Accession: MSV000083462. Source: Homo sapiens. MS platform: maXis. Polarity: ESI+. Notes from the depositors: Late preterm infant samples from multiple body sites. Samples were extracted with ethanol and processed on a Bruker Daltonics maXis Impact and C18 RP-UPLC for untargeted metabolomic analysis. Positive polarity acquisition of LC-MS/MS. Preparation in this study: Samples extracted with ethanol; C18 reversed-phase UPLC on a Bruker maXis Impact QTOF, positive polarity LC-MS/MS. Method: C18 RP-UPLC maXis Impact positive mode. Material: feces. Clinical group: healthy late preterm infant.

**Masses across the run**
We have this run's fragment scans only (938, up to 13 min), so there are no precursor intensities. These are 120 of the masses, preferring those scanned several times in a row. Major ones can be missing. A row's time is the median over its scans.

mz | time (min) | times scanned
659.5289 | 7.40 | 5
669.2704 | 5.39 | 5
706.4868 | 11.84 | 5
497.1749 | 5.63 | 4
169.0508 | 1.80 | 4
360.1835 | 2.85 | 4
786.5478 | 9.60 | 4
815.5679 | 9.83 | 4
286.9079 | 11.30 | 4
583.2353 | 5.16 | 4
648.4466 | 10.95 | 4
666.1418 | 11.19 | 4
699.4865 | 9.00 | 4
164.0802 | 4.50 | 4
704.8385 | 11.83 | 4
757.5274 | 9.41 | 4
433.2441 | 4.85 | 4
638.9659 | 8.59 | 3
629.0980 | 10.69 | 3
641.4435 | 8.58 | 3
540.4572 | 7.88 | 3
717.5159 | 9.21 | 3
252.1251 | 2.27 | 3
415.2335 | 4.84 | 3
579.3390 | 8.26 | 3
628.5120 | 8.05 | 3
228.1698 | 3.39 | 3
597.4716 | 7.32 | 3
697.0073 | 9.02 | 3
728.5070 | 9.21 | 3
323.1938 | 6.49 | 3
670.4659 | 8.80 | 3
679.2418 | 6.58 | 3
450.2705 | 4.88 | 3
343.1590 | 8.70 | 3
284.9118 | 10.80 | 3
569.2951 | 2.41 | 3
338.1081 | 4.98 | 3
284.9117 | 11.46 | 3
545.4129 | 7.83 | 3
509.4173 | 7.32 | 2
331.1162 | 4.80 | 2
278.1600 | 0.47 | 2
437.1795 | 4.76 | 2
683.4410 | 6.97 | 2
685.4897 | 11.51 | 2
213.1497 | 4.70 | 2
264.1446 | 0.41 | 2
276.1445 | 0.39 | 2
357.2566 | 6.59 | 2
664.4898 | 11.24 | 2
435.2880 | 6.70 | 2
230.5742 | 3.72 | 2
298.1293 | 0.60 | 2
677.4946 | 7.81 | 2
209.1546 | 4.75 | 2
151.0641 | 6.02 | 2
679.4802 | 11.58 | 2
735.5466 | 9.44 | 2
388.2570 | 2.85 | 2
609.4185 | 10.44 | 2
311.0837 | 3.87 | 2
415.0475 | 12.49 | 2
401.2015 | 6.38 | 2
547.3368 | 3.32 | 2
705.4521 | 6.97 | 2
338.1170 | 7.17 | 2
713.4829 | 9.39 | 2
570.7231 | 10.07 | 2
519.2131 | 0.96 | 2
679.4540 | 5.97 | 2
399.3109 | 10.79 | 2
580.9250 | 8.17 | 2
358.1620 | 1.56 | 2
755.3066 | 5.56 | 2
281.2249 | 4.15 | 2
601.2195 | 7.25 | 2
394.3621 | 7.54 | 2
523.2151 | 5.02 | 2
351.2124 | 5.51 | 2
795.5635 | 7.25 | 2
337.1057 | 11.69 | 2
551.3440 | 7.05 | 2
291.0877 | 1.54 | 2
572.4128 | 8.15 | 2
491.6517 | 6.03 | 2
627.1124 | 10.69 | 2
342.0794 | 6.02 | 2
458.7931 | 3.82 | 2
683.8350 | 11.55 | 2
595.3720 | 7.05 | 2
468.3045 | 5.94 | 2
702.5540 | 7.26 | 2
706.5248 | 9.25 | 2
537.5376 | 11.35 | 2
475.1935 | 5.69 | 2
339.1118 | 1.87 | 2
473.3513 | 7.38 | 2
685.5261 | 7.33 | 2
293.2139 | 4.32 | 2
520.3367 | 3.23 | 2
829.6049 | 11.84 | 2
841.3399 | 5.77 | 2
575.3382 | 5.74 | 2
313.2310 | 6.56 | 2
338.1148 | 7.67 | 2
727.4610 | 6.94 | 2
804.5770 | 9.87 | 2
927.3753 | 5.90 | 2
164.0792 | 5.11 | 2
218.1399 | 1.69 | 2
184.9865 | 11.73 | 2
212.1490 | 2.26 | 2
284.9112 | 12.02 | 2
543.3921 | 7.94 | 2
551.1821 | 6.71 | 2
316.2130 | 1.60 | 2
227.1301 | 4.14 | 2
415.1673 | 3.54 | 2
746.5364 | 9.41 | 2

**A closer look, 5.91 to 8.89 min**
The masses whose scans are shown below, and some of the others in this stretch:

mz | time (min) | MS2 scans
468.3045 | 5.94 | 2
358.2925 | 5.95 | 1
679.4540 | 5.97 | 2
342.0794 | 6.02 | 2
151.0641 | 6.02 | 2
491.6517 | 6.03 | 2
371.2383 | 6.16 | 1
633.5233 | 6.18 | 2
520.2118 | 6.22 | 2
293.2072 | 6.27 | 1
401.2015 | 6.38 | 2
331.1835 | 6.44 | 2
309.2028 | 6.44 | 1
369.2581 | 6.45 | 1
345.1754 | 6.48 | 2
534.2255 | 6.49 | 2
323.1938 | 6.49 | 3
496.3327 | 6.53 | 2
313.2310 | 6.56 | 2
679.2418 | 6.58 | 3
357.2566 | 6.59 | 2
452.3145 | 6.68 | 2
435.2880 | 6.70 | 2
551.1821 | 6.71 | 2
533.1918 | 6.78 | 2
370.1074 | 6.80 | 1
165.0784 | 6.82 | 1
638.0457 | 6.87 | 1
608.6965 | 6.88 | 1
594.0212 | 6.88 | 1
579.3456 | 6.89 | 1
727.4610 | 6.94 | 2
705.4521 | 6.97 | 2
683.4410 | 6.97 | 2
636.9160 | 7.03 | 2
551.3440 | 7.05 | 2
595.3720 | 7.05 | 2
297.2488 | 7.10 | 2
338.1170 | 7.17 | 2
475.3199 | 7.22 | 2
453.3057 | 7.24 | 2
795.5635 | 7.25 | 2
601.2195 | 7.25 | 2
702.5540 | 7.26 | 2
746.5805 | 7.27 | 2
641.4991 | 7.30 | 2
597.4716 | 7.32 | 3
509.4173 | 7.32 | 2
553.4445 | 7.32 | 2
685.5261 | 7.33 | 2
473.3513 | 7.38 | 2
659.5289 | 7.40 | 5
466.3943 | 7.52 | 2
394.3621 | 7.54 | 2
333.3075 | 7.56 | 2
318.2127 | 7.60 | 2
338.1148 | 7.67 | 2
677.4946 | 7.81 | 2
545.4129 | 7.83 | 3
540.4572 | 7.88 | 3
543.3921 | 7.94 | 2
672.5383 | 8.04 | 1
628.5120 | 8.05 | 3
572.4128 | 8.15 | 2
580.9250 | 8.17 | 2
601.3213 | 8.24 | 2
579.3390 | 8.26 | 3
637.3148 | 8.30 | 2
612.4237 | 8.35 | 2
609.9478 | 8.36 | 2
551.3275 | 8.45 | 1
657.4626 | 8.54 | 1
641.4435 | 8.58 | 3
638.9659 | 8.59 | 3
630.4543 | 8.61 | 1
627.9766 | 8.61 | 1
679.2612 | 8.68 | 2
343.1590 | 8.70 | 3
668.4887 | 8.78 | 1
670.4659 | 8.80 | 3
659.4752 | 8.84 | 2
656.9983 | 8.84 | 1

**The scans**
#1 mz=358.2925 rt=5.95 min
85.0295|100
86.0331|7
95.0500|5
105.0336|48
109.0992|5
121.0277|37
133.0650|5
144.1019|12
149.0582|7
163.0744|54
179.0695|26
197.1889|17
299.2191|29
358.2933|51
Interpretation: Losses from the precursor: C3H9N to 299.2191. Small ions: 85.0295 C4H5O2+.

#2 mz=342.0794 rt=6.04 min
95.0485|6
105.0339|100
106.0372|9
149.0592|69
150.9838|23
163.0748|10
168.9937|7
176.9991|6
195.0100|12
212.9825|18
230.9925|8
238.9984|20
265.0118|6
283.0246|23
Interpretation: Likely calcium adduct ion: CaC17H19N2OCl+.

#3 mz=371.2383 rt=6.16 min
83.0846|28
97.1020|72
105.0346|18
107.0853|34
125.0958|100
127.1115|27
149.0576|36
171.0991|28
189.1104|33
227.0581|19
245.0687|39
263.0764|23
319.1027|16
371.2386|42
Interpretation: Small ions: 97.1020 C7H13+.

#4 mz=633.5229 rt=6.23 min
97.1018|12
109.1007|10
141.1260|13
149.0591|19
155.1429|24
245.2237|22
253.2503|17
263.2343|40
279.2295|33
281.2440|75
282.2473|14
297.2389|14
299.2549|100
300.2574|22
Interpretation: Small ions: 97.1018 C7H13+.

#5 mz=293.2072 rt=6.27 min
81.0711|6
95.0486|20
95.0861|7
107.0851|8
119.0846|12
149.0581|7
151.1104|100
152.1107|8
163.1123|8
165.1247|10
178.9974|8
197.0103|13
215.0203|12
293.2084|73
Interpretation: Small ions: 95.0861 C7H11+, 81.0711 C6H9+.

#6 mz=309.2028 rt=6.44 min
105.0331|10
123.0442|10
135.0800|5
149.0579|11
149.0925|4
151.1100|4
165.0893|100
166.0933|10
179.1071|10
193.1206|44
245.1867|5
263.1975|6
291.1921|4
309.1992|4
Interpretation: Tentative formulas, best first: C13H29N2O6+, score 0.40.

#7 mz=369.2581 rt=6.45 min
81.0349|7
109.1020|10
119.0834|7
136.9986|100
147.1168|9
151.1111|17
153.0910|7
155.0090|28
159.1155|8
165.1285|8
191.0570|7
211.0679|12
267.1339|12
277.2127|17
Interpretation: Small ions: 109.1020 C8H13+, 81.0349 C5H5O+.

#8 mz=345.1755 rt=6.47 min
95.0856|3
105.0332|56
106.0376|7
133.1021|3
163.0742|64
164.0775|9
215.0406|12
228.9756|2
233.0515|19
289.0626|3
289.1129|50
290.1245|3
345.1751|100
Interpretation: Losses from the precursor: C4H8 to 289.1129. Tentative formulas, best first: C18H25N4OS+, score 0.32.

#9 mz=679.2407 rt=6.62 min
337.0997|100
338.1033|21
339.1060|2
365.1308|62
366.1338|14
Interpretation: Tentative formulas, best first: C36H39O13+, score 0.21.

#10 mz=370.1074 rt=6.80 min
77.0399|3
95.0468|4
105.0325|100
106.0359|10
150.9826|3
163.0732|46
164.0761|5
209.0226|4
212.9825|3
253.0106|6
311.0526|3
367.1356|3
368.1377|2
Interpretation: Ion formula probably C18H21KNO5+. This ion alone may not settle the call.

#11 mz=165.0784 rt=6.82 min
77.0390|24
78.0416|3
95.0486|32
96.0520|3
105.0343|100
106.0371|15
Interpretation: Tentative formulas, best first: C7H9N4O+, score 0.67.

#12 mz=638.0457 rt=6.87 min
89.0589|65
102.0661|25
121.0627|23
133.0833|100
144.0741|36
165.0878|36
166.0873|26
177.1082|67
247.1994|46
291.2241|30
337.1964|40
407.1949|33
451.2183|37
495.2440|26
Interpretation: Small ions: 102.0661 C3H8N3O+.

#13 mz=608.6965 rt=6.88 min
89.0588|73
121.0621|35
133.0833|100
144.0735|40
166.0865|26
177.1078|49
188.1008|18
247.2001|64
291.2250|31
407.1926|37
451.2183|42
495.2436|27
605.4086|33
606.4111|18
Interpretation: No confident match or formula.

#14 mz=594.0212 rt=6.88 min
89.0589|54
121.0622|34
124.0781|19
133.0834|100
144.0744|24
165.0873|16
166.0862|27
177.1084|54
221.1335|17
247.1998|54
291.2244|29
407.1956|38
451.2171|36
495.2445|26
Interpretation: No confident match or formula.

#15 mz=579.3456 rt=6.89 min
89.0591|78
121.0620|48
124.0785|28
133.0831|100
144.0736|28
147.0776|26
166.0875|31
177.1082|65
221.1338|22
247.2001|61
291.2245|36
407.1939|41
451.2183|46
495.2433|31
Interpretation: Small ions: 89.0591 C4H9O2+. Possible markers: 89.0591 (polyethylene glycol unit).

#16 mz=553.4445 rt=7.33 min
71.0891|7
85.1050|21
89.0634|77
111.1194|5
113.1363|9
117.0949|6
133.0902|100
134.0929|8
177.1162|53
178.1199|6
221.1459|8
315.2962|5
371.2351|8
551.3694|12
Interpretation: Ion formula probably C28H61N2O8+. This ion alone may not settle the call.

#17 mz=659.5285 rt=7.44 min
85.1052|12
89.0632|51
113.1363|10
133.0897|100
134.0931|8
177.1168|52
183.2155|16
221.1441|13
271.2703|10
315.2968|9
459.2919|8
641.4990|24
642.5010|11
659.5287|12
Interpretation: Ion formula probably C39H72NaO6+. The call may need more than this one scan. Some main peaks are unassigned, so the spectrum may be mixed.

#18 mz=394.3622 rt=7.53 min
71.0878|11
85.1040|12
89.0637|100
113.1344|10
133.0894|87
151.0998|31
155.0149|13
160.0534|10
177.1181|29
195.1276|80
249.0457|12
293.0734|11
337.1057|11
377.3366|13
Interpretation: Losses from the precursor: NH3 to 377.3366. Small ions: 113.1344 C8H17+.

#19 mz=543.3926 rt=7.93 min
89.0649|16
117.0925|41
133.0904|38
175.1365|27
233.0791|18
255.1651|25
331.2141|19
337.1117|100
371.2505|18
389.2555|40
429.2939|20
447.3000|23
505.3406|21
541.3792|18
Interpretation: No annotation.

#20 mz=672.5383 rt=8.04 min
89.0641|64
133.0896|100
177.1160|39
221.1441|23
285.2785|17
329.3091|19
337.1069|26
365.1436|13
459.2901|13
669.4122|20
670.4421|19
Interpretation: Ion formula probably C38H74NO8+. A better scan would help confirm this.
Fragment ions: 329.3091 = C20H41O3+

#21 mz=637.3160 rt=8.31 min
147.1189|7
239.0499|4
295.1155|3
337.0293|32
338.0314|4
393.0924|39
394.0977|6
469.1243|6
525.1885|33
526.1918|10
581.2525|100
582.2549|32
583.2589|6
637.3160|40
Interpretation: Losses from the precursor: C4H8 to 581.2525. Small ions: 147.1189 C11H15+.

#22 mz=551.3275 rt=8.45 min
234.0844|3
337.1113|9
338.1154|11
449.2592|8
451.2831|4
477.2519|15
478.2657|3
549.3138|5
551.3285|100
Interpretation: Ion formula probably C33H44FN2O4+. A better scan would help confirm this.

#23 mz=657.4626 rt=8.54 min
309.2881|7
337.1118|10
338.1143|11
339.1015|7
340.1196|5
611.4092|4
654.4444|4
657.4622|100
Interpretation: Ion formula probably C34H66NaO10+. This ion alone may not settle the call.

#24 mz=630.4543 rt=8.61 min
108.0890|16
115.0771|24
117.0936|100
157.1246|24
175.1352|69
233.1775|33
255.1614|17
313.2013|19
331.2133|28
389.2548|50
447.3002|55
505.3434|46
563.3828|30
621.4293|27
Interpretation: Small ions: 157.1246 C9H17O2+, 115.0771 C6H11O2+.

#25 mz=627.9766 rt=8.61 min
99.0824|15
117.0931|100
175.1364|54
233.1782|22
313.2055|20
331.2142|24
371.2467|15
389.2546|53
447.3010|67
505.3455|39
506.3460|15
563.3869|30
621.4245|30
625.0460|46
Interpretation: Small ions: 117.0931 C6H13O2+, 99.0824 C6H11O+.

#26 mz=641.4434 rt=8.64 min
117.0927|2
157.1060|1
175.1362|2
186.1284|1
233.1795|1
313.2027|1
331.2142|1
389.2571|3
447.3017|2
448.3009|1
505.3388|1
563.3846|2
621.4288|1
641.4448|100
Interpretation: Small ions: 117.0927 C6H13O2+.

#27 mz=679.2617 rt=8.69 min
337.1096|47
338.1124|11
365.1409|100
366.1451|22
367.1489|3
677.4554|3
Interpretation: Tentative formulas, best first: C33H43O15+, score 0.40.

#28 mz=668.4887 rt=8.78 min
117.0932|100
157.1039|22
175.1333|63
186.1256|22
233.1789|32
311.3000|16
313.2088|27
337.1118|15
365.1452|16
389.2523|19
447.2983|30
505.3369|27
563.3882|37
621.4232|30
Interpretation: Small ions: 117.0932 C6H13O2+.

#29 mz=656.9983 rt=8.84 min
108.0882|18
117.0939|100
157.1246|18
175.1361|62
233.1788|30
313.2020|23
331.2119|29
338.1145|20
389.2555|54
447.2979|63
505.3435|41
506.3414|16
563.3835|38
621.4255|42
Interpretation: Small ions: 157.1246 C9H17O2+.

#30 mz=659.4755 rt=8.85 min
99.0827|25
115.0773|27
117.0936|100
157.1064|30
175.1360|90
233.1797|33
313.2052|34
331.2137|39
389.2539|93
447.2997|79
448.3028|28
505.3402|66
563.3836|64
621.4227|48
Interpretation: Small ions: 115.0773 C6H11O2+.

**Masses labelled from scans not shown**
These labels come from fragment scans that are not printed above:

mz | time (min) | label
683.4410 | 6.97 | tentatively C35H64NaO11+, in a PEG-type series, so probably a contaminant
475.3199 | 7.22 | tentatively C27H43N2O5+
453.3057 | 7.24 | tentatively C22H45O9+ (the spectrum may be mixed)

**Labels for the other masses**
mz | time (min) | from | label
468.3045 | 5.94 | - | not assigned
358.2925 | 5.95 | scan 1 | not assigned
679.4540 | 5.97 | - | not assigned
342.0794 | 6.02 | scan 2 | probably a calcium adduct ion
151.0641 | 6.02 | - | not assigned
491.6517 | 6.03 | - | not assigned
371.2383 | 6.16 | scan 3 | not assigned
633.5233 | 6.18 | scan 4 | not assigned
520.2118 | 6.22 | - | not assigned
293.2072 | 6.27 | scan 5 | not assigned
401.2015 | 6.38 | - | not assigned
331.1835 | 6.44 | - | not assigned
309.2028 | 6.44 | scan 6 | not assigned
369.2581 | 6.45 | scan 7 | not assigned
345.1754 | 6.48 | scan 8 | not assigned
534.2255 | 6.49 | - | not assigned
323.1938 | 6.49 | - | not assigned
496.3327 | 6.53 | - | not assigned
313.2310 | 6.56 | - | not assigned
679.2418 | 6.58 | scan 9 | not assigned
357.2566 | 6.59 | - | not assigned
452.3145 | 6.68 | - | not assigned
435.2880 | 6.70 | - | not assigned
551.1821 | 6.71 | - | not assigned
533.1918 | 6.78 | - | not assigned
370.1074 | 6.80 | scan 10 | tentatively C18H21KNO5+
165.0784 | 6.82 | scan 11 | not assigned
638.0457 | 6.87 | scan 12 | not assigned
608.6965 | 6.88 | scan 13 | not assigned
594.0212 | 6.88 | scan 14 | not assigned
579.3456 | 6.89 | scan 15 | not assigned
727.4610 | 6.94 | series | likely an ethoxylated polymer, in a series with steps of C2H4O
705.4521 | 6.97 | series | likely an ethoxylated polymer, in a series with steps of C2H4O
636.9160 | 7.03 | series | likely an ethoxylated polymer, in a series with steps of C2H4O
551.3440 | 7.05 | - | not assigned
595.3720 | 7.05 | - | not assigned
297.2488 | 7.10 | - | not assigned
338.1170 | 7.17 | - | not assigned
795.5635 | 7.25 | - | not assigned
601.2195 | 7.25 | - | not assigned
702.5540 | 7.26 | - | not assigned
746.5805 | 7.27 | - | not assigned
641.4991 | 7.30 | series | likely an ethoxylated polymer, in a series with steps of C2H4O
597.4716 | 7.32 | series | likely an ethoxylated polymer, in a series with steps of C2H4O
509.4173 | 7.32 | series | likely an ethoxylated polymer, in a series with steps of C2H4O
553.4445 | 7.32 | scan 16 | tentatively C28H61N2O8+
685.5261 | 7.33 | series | likely an ethoxylated polymer, in a series with steps of C2H4O
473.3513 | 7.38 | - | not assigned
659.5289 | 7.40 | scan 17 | tentatively C39H72NaO6+ (the spectrum may be mixed)
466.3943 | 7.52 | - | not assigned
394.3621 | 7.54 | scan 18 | not assigned
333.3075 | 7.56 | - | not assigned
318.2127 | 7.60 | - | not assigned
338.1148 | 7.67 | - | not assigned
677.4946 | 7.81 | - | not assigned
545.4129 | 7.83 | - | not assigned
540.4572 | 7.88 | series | likely an ethoxylated polymer, in a series with steps of C2H4O
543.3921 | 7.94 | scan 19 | not assigned
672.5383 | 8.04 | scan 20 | tentatively C38H74NO8+, in a PEG-type series, so probably a contaminant
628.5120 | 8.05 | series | likely an ethoxylated polymer, in a series with steps of C2H4O
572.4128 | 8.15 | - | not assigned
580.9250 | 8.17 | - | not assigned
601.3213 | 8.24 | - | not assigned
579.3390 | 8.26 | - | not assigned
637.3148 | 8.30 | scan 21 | not assigned
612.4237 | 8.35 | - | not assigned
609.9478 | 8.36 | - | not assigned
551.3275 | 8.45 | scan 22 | tentatively C33H44FN2O4+
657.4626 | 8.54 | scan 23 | tentatively C34H66NaO10+
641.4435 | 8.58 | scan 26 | not assigned
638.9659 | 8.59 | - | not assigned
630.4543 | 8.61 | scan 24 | not assigned
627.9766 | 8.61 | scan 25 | not assigned
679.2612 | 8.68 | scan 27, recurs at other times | not assigned (perhaps background, or a peak's tail)
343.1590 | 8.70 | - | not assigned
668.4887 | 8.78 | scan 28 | not assigned
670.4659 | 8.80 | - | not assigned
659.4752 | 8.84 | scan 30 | not assigned
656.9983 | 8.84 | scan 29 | not assigned